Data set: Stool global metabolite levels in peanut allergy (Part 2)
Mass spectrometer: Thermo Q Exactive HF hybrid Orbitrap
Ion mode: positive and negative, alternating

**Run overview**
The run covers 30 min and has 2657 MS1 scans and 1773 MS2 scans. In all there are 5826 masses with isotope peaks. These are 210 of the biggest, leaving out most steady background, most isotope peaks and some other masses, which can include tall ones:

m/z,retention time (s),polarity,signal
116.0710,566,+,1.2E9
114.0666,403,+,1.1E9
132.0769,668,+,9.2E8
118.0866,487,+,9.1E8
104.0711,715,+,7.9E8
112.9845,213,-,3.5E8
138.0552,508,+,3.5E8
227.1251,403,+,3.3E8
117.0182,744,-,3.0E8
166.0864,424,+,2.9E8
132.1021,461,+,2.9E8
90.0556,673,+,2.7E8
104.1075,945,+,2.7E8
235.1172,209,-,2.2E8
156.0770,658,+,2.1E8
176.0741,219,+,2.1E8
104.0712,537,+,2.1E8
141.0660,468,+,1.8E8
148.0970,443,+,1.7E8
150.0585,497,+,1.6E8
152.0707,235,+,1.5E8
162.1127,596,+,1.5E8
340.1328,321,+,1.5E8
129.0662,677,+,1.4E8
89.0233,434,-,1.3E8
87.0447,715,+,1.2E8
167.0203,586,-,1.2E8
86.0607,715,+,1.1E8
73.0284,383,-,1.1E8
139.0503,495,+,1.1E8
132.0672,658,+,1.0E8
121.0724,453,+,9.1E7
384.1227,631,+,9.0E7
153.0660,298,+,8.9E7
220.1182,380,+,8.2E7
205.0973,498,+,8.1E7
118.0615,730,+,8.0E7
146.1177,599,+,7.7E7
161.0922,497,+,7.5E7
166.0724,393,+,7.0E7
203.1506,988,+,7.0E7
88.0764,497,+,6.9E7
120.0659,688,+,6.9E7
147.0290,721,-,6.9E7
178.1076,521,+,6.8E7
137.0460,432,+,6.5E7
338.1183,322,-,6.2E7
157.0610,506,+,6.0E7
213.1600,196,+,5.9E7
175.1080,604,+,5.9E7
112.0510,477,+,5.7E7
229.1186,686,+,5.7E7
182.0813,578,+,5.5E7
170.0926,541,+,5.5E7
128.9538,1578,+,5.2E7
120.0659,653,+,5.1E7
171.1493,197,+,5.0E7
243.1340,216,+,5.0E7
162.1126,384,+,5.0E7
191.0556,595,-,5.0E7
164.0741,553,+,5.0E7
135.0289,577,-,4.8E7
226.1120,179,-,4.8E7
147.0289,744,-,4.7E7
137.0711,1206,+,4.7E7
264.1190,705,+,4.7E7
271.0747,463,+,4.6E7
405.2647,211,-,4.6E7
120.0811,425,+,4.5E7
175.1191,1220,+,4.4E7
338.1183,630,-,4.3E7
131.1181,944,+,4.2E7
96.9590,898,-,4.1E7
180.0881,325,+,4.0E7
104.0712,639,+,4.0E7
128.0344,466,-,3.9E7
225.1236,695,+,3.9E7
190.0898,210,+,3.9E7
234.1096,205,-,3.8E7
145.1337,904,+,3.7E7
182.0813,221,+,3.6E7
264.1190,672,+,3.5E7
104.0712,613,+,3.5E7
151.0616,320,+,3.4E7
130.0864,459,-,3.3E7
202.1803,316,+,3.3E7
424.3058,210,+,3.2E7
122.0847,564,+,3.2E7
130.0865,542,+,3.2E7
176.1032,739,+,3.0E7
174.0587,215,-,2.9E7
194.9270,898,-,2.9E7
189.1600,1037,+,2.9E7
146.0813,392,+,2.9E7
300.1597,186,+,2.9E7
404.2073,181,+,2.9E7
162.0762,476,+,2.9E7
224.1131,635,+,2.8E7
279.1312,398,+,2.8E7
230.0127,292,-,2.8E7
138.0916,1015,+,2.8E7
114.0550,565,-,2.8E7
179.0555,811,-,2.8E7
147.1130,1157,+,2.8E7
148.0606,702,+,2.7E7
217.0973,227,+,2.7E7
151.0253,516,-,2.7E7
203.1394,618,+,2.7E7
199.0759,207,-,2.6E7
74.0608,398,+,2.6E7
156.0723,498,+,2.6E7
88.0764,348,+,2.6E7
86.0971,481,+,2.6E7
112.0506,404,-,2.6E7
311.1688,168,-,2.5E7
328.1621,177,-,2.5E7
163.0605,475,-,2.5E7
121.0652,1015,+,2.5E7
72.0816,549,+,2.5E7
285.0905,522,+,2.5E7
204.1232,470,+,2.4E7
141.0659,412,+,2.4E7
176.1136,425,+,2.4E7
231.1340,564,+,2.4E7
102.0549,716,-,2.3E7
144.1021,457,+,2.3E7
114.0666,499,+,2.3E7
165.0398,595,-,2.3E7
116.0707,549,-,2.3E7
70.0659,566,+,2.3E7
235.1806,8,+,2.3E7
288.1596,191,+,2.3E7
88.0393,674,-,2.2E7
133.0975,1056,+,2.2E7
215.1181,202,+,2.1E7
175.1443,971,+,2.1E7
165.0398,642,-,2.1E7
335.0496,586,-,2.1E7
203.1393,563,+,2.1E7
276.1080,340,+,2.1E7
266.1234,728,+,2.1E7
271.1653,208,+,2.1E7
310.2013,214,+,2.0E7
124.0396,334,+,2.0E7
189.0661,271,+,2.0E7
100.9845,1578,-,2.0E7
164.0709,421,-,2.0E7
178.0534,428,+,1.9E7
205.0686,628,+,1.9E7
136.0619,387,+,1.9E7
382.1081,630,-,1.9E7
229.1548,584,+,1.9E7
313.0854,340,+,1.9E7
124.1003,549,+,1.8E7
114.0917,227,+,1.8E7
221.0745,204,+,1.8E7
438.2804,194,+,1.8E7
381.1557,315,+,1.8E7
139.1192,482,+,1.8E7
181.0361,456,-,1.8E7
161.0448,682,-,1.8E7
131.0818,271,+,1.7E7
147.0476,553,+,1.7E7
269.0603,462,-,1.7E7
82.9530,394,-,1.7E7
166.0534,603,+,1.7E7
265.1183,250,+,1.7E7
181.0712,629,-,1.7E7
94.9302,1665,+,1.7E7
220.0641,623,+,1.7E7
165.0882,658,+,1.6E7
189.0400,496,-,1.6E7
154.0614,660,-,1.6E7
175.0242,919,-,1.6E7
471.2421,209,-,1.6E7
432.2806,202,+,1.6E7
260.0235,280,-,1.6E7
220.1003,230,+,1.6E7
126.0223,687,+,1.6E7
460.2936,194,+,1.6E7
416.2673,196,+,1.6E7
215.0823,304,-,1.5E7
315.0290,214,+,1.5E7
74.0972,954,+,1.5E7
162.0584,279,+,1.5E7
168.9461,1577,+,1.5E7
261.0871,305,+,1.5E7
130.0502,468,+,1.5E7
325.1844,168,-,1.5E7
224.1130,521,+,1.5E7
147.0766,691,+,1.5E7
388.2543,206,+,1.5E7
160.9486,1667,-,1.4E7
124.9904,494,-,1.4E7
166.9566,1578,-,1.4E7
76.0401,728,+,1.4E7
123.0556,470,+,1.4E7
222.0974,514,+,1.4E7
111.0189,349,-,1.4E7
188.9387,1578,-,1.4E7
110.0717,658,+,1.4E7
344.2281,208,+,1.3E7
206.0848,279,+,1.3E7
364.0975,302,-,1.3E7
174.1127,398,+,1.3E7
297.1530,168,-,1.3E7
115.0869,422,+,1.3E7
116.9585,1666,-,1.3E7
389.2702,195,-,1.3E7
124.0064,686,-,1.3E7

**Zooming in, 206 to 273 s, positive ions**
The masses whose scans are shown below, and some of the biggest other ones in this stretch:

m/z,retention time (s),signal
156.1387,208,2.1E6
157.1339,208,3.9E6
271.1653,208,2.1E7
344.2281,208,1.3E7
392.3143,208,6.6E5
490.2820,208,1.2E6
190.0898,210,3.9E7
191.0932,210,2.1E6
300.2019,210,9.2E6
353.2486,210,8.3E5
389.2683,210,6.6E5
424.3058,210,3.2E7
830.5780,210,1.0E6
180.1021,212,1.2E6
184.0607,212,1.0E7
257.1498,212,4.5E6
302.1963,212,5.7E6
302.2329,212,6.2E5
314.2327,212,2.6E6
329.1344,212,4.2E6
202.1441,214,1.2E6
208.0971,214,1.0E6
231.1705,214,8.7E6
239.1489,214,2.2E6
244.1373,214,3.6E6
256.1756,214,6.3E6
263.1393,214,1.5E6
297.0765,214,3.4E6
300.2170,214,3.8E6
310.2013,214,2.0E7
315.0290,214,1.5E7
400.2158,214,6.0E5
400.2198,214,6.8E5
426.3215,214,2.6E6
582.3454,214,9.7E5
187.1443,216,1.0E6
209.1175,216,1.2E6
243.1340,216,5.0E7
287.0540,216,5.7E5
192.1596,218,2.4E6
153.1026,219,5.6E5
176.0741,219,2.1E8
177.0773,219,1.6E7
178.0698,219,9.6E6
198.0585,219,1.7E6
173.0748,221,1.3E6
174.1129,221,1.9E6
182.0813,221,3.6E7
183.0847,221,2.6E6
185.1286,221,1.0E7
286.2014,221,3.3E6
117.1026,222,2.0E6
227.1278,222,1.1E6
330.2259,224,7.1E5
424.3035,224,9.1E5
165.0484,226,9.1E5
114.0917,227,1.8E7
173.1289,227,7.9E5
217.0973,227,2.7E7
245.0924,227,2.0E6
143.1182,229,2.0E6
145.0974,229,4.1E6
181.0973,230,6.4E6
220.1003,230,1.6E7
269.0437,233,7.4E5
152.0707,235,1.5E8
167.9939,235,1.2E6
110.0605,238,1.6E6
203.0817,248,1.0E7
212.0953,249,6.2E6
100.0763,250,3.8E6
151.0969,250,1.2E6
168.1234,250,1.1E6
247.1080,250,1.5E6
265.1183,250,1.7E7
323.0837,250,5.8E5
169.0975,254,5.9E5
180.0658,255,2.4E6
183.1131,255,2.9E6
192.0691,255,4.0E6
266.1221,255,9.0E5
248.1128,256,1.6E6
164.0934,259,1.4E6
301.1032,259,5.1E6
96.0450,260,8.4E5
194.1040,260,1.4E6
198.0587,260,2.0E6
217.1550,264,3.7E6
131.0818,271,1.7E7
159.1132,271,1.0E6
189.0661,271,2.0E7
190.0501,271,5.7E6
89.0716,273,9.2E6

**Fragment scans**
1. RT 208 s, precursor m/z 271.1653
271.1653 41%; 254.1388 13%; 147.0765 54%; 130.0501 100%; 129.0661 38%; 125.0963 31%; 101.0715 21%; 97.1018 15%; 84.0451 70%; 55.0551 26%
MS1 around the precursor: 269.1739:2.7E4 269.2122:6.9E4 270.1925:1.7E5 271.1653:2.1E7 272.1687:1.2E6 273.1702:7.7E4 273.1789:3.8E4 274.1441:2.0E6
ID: Fragment formulas: 147.0765 C5H11N2O3+, 130.0501 C5H8NO3+, 129.0661 C5H9N2O2+, 84.0451 C4H6NO+. Composition C13H23N2O4+; not identified further. Estimated probability 1.00.

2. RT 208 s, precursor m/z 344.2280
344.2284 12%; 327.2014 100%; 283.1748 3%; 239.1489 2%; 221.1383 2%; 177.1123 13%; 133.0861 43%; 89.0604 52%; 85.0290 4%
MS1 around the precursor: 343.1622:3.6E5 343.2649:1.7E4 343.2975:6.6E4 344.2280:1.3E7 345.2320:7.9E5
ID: Assigned ions: 327.2014 C14H31O8+, 177.1123 C8H17O4+, 133.0861 C6H13O3+, 89.0604 C4H9O2+, 85.0290 C4H5O2+. C14H30O8, seen as [M+NH4]+; assigned to heptaethylene glycol, OCCOCCOCCOCCOCCOCCOCCO. Estimated probability 0.94.
Candidates for C14H30O8 [M+NH4]+, with the chance of each: heptaethylene glycol, OCCOCCOCCOCCOCCOCCOCCO (0.94); none of these (0.06)

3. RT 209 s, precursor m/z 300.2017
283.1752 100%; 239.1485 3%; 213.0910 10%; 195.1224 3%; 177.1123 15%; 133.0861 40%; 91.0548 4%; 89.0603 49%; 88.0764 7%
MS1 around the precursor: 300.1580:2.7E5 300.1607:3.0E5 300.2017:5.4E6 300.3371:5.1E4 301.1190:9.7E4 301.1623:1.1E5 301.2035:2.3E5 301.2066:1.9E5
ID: Assigned ions: 283.1752 C12H27O7+, 89.0603 C4H9O2+. C12H26O7, seen as [M+NH4]+; assigned to Hexaethylene glycol, OCCOCCOCCOCCOCCOCCO. Estimated probability 0.92.
Candidates for C12H26O7 [M+NH4]+, with the chance of each: Hexaethylene glycol, OCCOCCOCCOCCOCCOCCO (0.92); none of these (0.08)

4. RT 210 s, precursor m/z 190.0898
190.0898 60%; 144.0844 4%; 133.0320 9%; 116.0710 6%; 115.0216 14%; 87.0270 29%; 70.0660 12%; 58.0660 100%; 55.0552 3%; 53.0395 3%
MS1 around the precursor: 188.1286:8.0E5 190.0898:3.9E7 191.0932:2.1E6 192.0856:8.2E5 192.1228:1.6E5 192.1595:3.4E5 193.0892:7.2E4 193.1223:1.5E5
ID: Fragments: 87.0270 C4H7S+, 58.0660 C3H8N+. C8H16NO2S+; most likely C8H15NO2S as [M+H]+. No structure assigned. Estimated probability 0.98. Likely class: Carboxylic acids and derivatives.
Candidates for C8H15NO2S [M+H]+, with the chance of each: CC1(C)NC(C(=O)O)C(C)(C)S1 (0.25); 2-ethyl-5,5-dimethyl-1,3-thiazolidine-4-carboxylic acid, CCC1NC(C(=O)O)C(C)(C)S1 (0.22); none of these (0.53)

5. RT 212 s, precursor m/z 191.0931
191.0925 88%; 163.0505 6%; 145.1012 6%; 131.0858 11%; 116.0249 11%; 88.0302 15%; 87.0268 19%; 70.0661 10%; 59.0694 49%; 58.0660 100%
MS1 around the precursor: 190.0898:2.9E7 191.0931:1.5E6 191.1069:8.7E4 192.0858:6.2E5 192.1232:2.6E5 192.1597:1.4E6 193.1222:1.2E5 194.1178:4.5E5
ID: C8H16NO2S+; most likely C8H15NO2S as [M+H]+. No structure assigned. The selected precursor is its M+1 isotope peak. Estimated probability 0.92.

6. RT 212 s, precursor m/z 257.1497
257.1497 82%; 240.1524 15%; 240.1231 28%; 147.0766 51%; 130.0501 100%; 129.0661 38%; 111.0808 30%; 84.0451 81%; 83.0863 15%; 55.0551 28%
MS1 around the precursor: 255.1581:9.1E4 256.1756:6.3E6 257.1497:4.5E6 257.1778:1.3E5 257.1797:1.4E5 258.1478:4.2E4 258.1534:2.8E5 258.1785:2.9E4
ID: Fragment formulas: 130.0501 C5H8NO3+, 84.0451 C4H6NO+. C12H21N2O4+; most likely C12H20N2O4 as [M+H]+. No structure assigned. Estimated probability 0.74.
Candidates for C12H20N2O4 [M+H]+, with the chance of each: N(2)-[(2E)-3-methylhex-2-enoyl]-glutamine, CCCC(C)=CC(=O)NC(CCC(N)=O)C(=O)O (0.17); 5-amino-2-(hept-2-enoylamino)-5-oxopentanoic acid, CCCCC=CC(=O)NC(CCC(N)=O)C(=O)O (in silico) (0.06); none of these (0.77)

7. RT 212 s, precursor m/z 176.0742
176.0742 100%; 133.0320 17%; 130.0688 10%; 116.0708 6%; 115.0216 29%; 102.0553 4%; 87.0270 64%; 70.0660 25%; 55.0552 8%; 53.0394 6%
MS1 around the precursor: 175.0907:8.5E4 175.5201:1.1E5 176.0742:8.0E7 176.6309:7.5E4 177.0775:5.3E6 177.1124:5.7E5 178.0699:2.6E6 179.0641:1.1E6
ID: Precursor loses CH2O2 to 130.0688. [M+H]+ of C7H13NO2S; best candidate, uncertain: 2,5,5-trimethylthiazolidine-4-carboxylic acid, CC1NC(C(=O)O)C(C)(C)S1. Estimated probability 0.64. Likely class: Carboxylic acids and derivatives.
Candidates for C7H13NO2S [M+H]+, with the chance of each: 2,5,5-trimethylthiazolidine-4-carboxylic acid, CC1NC(C(=O)O)C(C)(C)S1 (0.64); 5,6-dimethylthiomorpholine-3-carboxylic acid, CC1NC(C(=O)O)CSC1C (0.04); none of these (0.32)

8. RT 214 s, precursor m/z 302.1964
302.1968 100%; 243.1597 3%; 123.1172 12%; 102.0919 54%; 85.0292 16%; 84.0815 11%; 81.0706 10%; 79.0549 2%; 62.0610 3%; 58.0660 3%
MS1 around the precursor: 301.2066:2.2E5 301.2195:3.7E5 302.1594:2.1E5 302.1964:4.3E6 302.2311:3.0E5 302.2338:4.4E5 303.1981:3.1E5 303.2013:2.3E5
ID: Assigned product ions: 123.1172 C9H15+, 102.0919 C5H12NO+, 85.0292 C4H5O2+. [M+H]+ of C15H27NO5; best candidate, uncertain: CC1(C)CC(OC(=O)CCC(=O)O)CC(C)(C)N1CCO. Estimated probability 0.61.
Candidates for C15H27NO5 [M+H]+, with the chance of each: CC1(C)CC(OC(=O)CCC(=O)O)CC(C)(C)N1CCO (0.61); CC1(C)CC(O)CC(C)(C)N1CCOC(=O)CCC(=O)O (0.05); CCON1C(C)(C)CC(OC(=O)CCC(=O)O)CC1(C)C (0.04); CC(O)N1C(C)(C)CC(OC(=O)CCC(=O)O)CC1(C)C (0.03); none of these (0.27)

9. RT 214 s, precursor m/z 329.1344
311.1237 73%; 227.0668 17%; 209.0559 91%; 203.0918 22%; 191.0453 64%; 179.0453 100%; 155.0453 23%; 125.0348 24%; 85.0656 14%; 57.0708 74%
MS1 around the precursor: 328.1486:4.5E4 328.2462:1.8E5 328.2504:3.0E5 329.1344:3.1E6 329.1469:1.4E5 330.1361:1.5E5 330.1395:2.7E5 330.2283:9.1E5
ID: Assigned ions: 209.0559 C9H9N2O4+, 179.0453 C8H7N2O3+. C14H21N2O7+; most likely C14H20N2O7 as [M+H]+. No structure assigned. Estimated probability 0.96.

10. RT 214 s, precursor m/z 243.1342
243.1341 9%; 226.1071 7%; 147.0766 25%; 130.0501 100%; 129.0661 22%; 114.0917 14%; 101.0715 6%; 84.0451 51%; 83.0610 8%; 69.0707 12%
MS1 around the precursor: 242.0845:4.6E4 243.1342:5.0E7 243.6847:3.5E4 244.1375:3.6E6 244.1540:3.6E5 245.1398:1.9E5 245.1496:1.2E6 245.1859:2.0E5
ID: Assigned product ions: 130.0501 C5H8NO3+, 84.0451 C4H6NO+. C11H19N2O4+; most likely C11H18N2O4 as [M+H]+. No structure assigned. Estimated probability 0.74.

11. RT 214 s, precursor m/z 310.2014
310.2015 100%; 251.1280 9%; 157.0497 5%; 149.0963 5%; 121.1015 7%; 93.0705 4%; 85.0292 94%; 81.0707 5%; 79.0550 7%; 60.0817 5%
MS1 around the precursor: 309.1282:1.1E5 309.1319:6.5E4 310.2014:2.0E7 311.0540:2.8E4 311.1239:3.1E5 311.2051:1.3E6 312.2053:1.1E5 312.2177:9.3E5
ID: Peaks explained: 251.1280 C14H19O4+, 85.0292 C4H5O2+, 79.0550 C6H7+. CAR 10:3, C17H27NO4, [M+H]+; acylcarnitine by its class-specific fragments.

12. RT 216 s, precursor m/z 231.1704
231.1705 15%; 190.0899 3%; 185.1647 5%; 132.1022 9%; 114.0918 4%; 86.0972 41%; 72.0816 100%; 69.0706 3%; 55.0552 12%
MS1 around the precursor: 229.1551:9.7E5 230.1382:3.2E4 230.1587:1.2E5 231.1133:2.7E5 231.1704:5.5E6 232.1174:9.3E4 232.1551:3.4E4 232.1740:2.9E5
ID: Assigned product ions: 185.1647 C10H21N2O+, 132.1022 C6H14NO2+, 86.0972 C5H12N+, 72.0816 C4H10N+, 55.0552 C4H7+. C11H23N2O3+; most likely C11H22N2O3 as [M+H]+. No structure assigned. Estimated probability 1.00.
Candidates for C11H22N2O3 [M+H]+, with the chance of each: Valylleucine, CC(C)CC(NC(=O)C(N)C(C)C)C(=O)O (0.08); ValylIsoleucine, CCC(C)C(NC(=O)C(N)C(C)C)C(=O)O (0.05); none of these (0.87)

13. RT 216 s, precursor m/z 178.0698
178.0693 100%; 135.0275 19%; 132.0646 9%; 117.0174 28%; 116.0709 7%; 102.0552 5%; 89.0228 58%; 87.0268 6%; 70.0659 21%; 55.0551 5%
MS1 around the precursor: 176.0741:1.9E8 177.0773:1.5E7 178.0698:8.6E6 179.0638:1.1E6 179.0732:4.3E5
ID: Precursor loses CH2O2 to 132.0646. Candidate ion formulas, none certain: C6H12NO5+ 0.81. If C6H12NO5+: assigned ions: 117.0174 C4H5O4+, 116.0709 C5H10NO2+, 89.0228 C3H5O3+, 70.0659 C4H8N+.

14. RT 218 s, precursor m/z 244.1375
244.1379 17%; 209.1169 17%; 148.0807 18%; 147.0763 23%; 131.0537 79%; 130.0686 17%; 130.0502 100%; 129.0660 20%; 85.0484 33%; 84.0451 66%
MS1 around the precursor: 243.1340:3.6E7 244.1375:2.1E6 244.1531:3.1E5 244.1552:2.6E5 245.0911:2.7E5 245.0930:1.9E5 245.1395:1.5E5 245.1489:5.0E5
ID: Best ion formula, uncertain: C11H19N2O4+. The selected precursor is its M+1 isotope peak. Estimated probability 0.82.

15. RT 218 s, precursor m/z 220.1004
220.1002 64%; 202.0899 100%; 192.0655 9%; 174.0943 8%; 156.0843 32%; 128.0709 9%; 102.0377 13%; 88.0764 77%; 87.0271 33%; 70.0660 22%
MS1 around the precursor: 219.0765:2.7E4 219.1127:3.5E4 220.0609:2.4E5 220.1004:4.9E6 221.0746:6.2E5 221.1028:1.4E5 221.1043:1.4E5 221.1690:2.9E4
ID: Assigned ions: 202.0899 C9H16NO2S+, 156.0843 C8H14NS+, 88.0764 C4H10NO+, 87.0271 C4H7S+. C9H18NO3S+; most likely C9H17NO3S as [M+H]+. No structure assigned. Estimated probability 0.97.
Candidates for C9H17NO3S [M+H]+, with the chance of each: CC(C)(O)C1NC(C(=O)O)C(C)(C)S1 (in silico) (0.10); none of these (0.90)

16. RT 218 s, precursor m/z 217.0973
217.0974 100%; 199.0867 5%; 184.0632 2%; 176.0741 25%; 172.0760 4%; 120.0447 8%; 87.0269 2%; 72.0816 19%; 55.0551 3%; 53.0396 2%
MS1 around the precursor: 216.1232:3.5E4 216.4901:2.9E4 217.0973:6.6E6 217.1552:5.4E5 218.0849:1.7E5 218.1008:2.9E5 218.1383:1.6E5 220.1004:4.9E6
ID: Precursor loses H2O to 199.0867, CH3NO to 172.0760. Low-mass fragments fit 72.0816 C4H10N+, 55.0551 C4H7+, 53.0396 C4H5+.

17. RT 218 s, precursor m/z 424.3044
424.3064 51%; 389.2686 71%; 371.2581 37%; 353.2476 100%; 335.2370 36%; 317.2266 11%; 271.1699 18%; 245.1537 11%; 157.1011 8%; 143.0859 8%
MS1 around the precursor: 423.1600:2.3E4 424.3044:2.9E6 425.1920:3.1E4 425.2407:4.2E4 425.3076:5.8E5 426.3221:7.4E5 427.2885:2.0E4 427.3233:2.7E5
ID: Precursor loses H2O + NH3 to 389.2686. [M+NH4]+ of C24H38O5; best candidate, uncertain: 3-alpha-7-beta-12-keto, CC(CCC(=O)O)C1CCC2C3C(O)CC4CC(O)CCC4(C)C3CC(=O)C12C. Estimated probability 0.52. Likely class: Steroids and steroid derivatives.
Candidates for C24H38O5 [M+NH4]+, with the chance of each: 3-alpha-7-beta-12-keto, CC(CCC(=O)O)C1CCC2C3C(O)CC4CC(O)CCC4(C)C3CC(=O)C12C (0.52); CC(CCC(=O)O)C1CCC2C3CC(O)C4CC(O)CCC4(C)C3CC(=O)C12C (0.04); none of these (0.44)

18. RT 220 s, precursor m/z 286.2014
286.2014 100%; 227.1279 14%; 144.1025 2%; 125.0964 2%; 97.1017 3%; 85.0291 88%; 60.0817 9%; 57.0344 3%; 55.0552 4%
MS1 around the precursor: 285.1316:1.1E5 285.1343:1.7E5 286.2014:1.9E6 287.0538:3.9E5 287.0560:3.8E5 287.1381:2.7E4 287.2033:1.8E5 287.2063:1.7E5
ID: Fragment formulas: 227.1279 C12H19O4+, 85.0291 C4H5O2+, 60.0817 C3H10N+, 55.0552 C4H7+. Composition C15H28NO4+; not identified further. Estimated probability 1.00.

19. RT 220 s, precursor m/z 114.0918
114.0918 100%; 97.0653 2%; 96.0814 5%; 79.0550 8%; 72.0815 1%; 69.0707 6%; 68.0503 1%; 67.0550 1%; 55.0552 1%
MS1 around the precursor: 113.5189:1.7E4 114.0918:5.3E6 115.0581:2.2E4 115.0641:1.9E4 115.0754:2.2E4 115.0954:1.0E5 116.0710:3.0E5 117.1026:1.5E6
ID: Fragments: 79.0550 C6H7+, 69.0707 C5H9+. Composition C6H12NO+; not identified further. Estimated probability 1.00.

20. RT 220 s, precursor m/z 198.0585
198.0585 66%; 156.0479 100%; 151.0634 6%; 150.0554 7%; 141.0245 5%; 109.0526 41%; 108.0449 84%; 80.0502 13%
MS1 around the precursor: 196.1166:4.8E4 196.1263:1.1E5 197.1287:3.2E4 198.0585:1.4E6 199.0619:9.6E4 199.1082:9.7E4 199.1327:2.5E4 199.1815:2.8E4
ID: Precursor loses C2H2O to 156.0479. Composition C9H12NO2S+; not identified further. A better scan would help confirm this. Estimated probability 0.98.

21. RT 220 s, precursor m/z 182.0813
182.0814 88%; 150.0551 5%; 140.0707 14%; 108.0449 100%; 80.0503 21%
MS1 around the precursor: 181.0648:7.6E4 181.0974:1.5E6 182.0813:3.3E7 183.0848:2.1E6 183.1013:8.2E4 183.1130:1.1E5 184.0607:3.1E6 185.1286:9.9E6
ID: Assigned ions: 150.0551 C8H8NO2+, 140.0707 C7H10NO2+, 108.0449 C6H6NO+, 80.0503 C5H6N+. C9H12NO3+; most likely C9H11NO3 as [M+H]+. No structure assigned. Estimated probability 0.81.

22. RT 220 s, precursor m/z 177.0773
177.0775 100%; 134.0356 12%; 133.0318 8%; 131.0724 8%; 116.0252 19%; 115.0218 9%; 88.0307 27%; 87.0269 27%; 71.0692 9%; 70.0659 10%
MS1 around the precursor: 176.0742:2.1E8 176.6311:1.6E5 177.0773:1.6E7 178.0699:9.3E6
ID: Precursor loses CH2O2 to 131.0724. Best ion formula, uncertain: C7H14NO2S+. The selected precursor is its M+1 isotope peak. Estimated probability 0.79.

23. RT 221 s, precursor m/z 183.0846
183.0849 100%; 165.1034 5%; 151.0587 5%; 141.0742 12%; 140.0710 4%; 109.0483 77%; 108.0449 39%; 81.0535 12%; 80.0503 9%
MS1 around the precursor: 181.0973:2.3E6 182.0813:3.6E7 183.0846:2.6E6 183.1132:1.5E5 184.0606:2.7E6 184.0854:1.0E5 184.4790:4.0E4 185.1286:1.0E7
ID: Precursor loses C2H2O to 141.0742. Best ion formula, uncertain: C9H12NO3+. The selected precursor is its M+1 isotope peak.

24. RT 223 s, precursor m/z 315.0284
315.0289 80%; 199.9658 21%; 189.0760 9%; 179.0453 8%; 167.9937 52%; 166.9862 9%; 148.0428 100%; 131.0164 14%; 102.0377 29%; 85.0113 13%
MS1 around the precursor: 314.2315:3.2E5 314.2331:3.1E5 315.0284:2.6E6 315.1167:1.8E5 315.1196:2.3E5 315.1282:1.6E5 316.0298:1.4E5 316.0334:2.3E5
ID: Candidate ion formulas, none certain: C11H11N2O7S+ 0.70. If right, neutral C11H10N2O7S, [M+H]+. If C11H11N2O7S+: fragments: 179.0453 C8H7N2O3+, 131.0164 C5H7O2S+, 85.0113 C4H5S+. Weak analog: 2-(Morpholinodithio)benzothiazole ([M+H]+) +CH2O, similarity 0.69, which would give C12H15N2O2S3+.

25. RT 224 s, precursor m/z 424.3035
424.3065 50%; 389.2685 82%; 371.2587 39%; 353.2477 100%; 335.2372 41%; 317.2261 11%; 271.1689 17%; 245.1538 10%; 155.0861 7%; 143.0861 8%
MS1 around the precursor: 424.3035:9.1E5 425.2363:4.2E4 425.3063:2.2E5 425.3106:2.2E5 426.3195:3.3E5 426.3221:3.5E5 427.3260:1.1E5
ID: Precursor loses H2O + NH3 to 389.2685. Fragment formulas: 389.2685 C24H37O4+, 371.2587 C24H35O3+, 353.2477 C24H33O2+, 335.2372 C24H31O+, 155.0861 C12H11+, 143.0861 C11H11+. [M+NH4]+ of C24H38O5; best candidate, uncertain: 3-alpha-7-beta-12-keto, CC(CCC(=O)O)C1CCC2C3C(O)CC4CC(O)CCC4(C)C3CC(=O)C12C. Estimated probability 0.51.
Candidates for C24H38O5 [M+NH4]+, with the chance of each: 3-alpha-7-beta-12-keto, CC(CCC(=O)O)C1CCC2C3C(O)CC4CC(O)CCC4(C)C3CC(=O)C12C (0.51); CC(CCC(=O)O)C1CCC2C3CC(O)C4CC(O)CCC4(C)C3CC(=O)C12C (0.04); none of these (0.45)

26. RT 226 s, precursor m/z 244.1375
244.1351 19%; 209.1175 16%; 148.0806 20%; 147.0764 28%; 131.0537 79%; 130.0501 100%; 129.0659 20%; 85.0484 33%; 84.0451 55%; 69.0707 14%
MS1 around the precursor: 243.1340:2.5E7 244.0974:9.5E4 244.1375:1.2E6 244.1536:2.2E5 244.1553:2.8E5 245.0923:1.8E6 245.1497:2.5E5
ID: Best ion formula, uncertain: C11H19N2O4+. The selected precursor is its M+1 isotope peak. Estimated probability 0.74.

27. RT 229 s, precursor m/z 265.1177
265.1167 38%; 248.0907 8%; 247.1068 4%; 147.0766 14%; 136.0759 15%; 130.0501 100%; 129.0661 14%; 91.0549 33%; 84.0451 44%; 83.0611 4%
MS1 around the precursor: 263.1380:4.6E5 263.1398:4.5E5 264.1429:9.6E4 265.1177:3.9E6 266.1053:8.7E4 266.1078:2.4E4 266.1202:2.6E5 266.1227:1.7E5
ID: Assigned product ions: 136.0759 C8H10NO+, 130.0501 C5H8NO3+, 91.0549 C7H7+, 84.0451 C4H6NO+. C13H16N2O4, seen as [M+H]+; assigned to Phenylacetylglutamine, NC(=O)CCC(NC(=O)Cc1ccccc1)C(=O)O. Estimated probability 0.95.
Candidates for C13H16N2O4 [M+H]+, with the chance of each: Phenylacetylglutamine, NC(=O)CCC(NC(=O)Cc1ccccc1)C(=O)O (0.95); none of these (0.05)

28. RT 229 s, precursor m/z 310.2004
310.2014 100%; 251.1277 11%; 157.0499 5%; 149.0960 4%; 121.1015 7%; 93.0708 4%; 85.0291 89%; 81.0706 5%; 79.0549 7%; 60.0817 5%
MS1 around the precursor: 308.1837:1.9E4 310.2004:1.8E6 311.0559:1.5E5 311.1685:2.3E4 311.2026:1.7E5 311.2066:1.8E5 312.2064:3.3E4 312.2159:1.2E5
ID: Fragment formulas: 251.1277 C14H19O4+, 157.0499 C7H9O4+, 121.1015 C9H13+, 85.0291 C4H5O2+, 79.0549 C6H7+, 60.0817 C3H10N+. [M+H]+ of CAR 10:3, C17H27NO4 (rule-based lipid annotation). Double-bond position and branching are not determined.

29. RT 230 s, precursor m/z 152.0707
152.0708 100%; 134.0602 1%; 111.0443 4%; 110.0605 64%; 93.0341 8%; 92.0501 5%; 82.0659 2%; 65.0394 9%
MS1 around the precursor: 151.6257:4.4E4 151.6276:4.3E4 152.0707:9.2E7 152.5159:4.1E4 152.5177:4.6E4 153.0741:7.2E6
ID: Losses: C2H2O (ketene) to 110.0605. Neutral formula C8H9NO2 ([M+H]+); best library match Acetaminophen, SMILES CC(=O)Nc1ccc(O)cc1. Ambiguous: 2-Acetamidophenol (CC(=O)Nc1ccccc1O) fits too.

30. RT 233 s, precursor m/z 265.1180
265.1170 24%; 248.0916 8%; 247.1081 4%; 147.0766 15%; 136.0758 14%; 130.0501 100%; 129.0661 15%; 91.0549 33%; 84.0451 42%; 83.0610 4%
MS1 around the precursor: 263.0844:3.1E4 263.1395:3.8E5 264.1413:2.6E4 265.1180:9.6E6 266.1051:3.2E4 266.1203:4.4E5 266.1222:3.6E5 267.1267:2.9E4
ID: Assigned product ions: 147.0766 C5H11N2O3+, 130.0501 C5H8NO3+, 91.0549 C7H7+, 84.0451 C4H6NO+. C13H16N2O4, seen as [M+H]+; assigned to Phenylacetylglutamine, NC(=O)CCC(NC(=O)Cc1ccccc1)C(=O)O. Estimated probability 0.96.
Candidates for C13H16N2O4 [M+H]+, with the chance of each: Phenylacetylglutamine, NC(=O)CCC(NC(=O)Cc1ccccc1)C(=O)O (0.96); none of these (0.04)

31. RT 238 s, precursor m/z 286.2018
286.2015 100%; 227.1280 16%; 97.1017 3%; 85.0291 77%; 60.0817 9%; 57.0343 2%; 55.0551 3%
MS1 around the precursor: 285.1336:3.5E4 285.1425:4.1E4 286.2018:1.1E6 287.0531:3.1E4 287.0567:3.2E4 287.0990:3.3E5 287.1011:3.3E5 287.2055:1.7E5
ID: Peaks explained: 227.1280 C12H19O4+, 85.0291 C4H5O2+, 60.0817 C3H10N+, 55.0551 C4H7+. Composition C15H28NO4+; not identified further. Estimated probability 1.00.

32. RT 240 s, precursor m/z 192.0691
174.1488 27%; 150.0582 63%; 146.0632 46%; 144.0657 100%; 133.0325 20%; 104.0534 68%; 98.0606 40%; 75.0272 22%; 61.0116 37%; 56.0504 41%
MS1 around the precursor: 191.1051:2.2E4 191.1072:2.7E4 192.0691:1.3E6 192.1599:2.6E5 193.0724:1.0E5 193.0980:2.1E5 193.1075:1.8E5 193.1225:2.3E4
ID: Fragment formulas: 144.0657 C6H10NO3+, 104.0534 C4H10NS+. C7H13NO3S, seen as [M+H]+. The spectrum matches N-acetyl-dl-methionine, CSCCC(NC(C)=O)C(=O)O (MSI level 2). Alternative with the same formula: CCCC(=O)NC(CS)C(=O)O.

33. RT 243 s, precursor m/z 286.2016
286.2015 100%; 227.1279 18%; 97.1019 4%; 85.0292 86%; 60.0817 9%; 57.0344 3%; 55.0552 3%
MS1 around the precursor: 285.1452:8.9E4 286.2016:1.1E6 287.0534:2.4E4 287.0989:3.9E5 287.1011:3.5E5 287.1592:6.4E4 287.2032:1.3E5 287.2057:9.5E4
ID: Assigned product ions: 227.1279 C12H19O4+, 97.1019 C7H13+, 85.0292 C4H5O2+, 60.0817 C3H10N+. Composition C15H28NO4+; not identified further. Estimated probability 1.00. Likely class: Fatty Acyls.

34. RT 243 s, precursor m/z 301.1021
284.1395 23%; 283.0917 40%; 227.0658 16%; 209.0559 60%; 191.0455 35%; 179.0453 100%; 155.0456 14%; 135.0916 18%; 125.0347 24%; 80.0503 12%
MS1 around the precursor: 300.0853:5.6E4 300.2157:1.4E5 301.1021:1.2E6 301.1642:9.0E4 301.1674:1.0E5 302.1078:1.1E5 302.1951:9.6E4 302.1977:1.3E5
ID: Fragments: 209.0559 C9H9N2O4+, 179.0453 C8H7N2O3+. C12H17N2O7+; most likely C12H16N2O7 as [M+H]+. No structure assigned. Estimated probability 0.95.

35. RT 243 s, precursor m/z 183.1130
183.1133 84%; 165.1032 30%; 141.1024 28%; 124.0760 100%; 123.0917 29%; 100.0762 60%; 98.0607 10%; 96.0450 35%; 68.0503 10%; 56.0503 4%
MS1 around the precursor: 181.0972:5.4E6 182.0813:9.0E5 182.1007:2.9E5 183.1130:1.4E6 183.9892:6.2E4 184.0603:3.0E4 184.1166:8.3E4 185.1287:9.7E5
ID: Fragments: 124.0760 C7H10NO+, 100.0762 C5H10NO+. C9H15N2O2+; most likely C9H14N2O2 as [M+H]+. No structure assigned. Estimated probability 0.71.
Candidates for C9H14N2O2 [M+H]+, with the chance of each: CC(=O)NCCCN1CC=CC1=O (in silico) (0.14); none of these (0.86)

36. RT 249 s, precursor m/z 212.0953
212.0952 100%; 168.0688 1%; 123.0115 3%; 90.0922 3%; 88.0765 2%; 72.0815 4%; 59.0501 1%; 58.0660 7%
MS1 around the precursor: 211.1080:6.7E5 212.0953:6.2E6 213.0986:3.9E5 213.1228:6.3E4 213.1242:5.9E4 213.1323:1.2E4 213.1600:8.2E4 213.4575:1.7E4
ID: Composition C7H18NO4S+; not identified further. Estimated probability 1.00.

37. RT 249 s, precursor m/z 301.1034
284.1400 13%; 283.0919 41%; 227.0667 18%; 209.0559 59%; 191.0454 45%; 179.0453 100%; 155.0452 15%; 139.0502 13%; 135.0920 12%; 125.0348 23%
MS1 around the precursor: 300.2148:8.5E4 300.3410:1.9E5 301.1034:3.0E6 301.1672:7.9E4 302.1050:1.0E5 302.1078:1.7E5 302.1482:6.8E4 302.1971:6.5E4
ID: Fragments: 283.0919 C12H15N2O6+, 209.0559 C9H9N2O4+, 191.0454 C9H7N2O3+, 179.0453 C8H7N2O3+. C12H17N2O7+; most likely C12H16N2O7 as [M+H]+. No structure assigned. Estimated probability 0.96.

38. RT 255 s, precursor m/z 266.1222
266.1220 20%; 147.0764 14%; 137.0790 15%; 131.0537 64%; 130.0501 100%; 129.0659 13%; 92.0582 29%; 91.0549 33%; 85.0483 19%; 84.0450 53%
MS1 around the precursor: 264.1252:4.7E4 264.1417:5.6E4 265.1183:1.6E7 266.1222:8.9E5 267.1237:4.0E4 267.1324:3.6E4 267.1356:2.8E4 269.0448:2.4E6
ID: Composition C10H20NO7+; not identified further. Another ion of the same compound would help confirm this. Estimated probability 0.90.

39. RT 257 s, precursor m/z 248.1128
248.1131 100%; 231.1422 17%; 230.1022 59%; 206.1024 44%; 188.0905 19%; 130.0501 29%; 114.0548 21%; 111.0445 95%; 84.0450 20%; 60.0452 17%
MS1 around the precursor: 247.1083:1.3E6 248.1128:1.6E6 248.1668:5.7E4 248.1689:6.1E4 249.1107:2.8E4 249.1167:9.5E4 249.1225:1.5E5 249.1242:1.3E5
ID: Assigned product ions: 230.1022 C10H16NO5+, 206.1024 C8H16NO5+, 130.0501 C5H8NO3+, 111.0445 C6H7O2+. Composition C10H18NO6+; not identified further. Estimated probability 0.99.

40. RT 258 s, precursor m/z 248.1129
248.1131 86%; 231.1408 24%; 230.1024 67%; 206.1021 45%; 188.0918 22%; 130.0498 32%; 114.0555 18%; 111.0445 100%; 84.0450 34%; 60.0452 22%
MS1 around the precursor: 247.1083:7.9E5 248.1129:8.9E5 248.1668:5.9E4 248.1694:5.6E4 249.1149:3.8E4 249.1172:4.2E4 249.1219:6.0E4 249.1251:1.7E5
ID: Assigned product ions: 230.1024 C10H16NO5+, 206.1021 C8H16NO5+, 188.0918 C8H14NO4+, 130.0498 C5H8NO3+, 111.0445 C6H7O2+, 84.0450 C4H6NO+. Composition C10H18NO6+; not identified further. Estimated probability 0.99.

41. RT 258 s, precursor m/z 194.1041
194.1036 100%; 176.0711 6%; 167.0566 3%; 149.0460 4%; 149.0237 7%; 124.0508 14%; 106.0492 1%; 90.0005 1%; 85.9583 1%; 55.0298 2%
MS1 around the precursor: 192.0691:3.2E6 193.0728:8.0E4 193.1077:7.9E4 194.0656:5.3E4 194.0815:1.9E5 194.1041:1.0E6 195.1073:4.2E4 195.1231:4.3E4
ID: Precursor loses C2H7N to 149.0460. Peaks explained: 149.0460 C6H5N4O+, 124.0508 C5H6N3O+, 55.0298 C2H3N2+. Best ion formula, uncertain: C8H12N5O+. Estimated probability 0.59.
Candidates for C8H11N5O [M+H]+, with the chance of each: CN(C)c1nc(O)c2c(ncn2C)n1 (0.40); none of these (0.60)

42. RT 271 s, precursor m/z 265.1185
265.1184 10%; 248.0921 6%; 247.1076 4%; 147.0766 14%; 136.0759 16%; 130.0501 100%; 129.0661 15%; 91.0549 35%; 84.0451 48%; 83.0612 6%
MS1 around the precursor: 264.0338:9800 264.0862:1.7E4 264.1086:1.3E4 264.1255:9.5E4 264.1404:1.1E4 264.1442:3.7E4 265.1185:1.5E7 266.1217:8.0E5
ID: Assigned ions: 136.0759 C8H10NO+, 130.0501 C5H8NO3+, 91.0549 C7H7+, 84.0451 C4H6NO+. Putatively Phenylacetylglutamine (C13H16N2O4, [M+H]+): NC(=O)CCC(NC(=O)Cc1ccccc1)C(=O)O

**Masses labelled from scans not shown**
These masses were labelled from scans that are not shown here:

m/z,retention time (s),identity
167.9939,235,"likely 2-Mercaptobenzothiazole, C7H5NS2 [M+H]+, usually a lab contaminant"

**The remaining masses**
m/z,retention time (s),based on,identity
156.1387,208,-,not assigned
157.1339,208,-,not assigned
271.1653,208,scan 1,C13H23N2O4+
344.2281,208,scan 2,"heptaethylene glycol, C14H30O8 [M+NH4]+, usually a lab contaminant"
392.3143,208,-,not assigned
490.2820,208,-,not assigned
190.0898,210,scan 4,probably C8H15NO2S [M+H]+
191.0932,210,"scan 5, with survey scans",probably an isotope peak of 190.0898
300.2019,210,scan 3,"Hexaethylene glycol, C12H26O7 [M+NH4]+, usually a lab contaminant"
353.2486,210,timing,probably an in-source fragment of the molecule that gives 424.3058 (tentatively 3-alpha-7-beta-12-keto)
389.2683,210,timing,probably [M+H-H2O]+ of the molecule that gives 424.3058 (tentatively 3-alpha-7-beta-12-keto)
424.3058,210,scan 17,"tentatively 3-alpha-7-beta-12-keto, C24H38O5 [M+NH4]+"
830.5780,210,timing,probably [2M+NH4]+ of the molecule that gives 424.3058 (tentatively 3-alpha-7-beta-12-keto)
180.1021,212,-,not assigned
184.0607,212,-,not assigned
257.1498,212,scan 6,probably C12H20N2O4 [M+H]+
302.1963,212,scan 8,"tentatively CC1(C)CC(OC(=O)CCC(=O)O)CC(C)(C)N1CCO, C15H27NO5 [M+H]+, usually a lab contaminant"
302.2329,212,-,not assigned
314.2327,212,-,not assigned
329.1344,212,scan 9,probably C14H20N2O7 [M+H]+
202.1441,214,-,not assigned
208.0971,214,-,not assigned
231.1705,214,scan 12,probably C11H22N2O3 [M+H]+
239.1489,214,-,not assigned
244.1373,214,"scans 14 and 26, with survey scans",probably an isotope peak of 243.1340
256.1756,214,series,"likely an ethoxylated polymer, in a series with steps of C2H4O"
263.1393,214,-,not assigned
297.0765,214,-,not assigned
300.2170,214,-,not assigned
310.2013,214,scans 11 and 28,"CAR 10:3, C17H27NO4 [M+H]+"
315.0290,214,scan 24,not assigned
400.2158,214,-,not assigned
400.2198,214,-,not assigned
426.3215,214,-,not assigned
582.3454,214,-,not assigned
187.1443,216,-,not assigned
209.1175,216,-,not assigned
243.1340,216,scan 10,probably C11H18N2O4 [M+H]+
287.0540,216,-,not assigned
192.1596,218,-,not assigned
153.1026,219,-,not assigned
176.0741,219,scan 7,"tentatively 2,5,5-trimethylthiazolidine-4-carboxylic acid, C7H13NO2S [M+H]+"
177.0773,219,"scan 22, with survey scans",probably an isotope peak of 176.0741
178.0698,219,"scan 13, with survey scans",probably an isotope peak of 176.0741
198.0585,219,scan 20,probably C9H12NO2S+
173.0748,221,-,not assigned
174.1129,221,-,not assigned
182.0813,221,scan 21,probably C9H11NO3 [M+H]+
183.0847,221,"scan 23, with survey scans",probably an isotope peak of 182.0813
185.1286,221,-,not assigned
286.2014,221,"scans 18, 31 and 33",C15H28NO4+
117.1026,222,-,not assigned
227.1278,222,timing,probably an in-source fragment of the molecule that gives 286.2014 (C15H28NO4+)
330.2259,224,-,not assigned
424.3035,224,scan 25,"tentatively 3-alpha-7-beta-12-keto, C24H38O5 [M+NH4]+"
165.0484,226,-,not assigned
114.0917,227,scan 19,C6H12NO+
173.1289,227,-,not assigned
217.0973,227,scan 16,not assigned
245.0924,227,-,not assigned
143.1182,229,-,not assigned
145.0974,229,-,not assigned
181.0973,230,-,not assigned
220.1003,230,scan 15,probably C9H17NO3S [M+H]+
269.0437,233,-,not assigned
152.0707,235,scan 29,"putatively Acetaminophen or an isomer, C8H9NO2 [M+H]+"
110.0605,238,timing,probably an in-source fragment of the molecule that gives 152.0707 (putatively Acetaminophen or an isomer)
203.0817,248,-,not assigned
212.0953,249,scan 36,C7H18NO4S+
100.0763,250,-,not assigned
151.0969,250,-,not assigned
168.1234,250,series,"likely an ethoxylated polymer, in a series with steps of C2H4O"
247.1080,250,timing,probably [M+H-H2O]+ of the molecule that gives 265.1183 (Phenylacetylglutamine)
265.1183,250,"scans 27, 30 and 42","Phenylacetylglutamine, C13H16N2O4 [M+H]+"
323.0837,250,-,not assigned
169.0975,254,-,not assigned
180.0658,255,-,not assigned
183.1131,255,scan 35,probably C9H14N2O2 [M+H]+
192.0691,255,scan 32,"putatively N-acetyl-dl-methionine or an isomer, C7H13NO3S [M+H]+"
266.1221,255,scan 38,probably C10H20NO7+
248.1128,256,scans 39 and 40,C10H18NO6+
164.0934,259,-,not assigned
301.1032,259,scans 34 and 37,probably C12H16N2O7 [M+H]+
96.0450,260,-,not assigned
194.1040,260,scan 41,tentatively C8H12N5O+
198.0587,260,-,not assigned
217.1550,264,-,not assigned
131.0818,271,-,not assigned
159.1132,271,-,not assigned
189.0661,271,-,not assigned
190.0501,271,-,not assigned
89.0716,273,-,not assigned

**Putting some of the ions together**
- At 210 s, 4 masses probably come from one molecule, tentatively 3-alpha-7-beta-12-keto (C24H38O5): 424.3058 [M+NH4]+, 389.2683 [M+H-H2O]+, 830.5780 [2M+NH4]+ and 353.2486 fragment.
- At 235 s, 2 masses probably come from one molecule, putatively Acetaminophen or an isomer (C8H9NO2): 152.0707 [M+H]+ and 110.0605 fragment.
- At 250 s, 2 masses probably come from one molecule, Phenylacetylglutamine (C13H16N2O4): 265.1183 [M+H]+ and 247.1080 [M+H-H2O]+.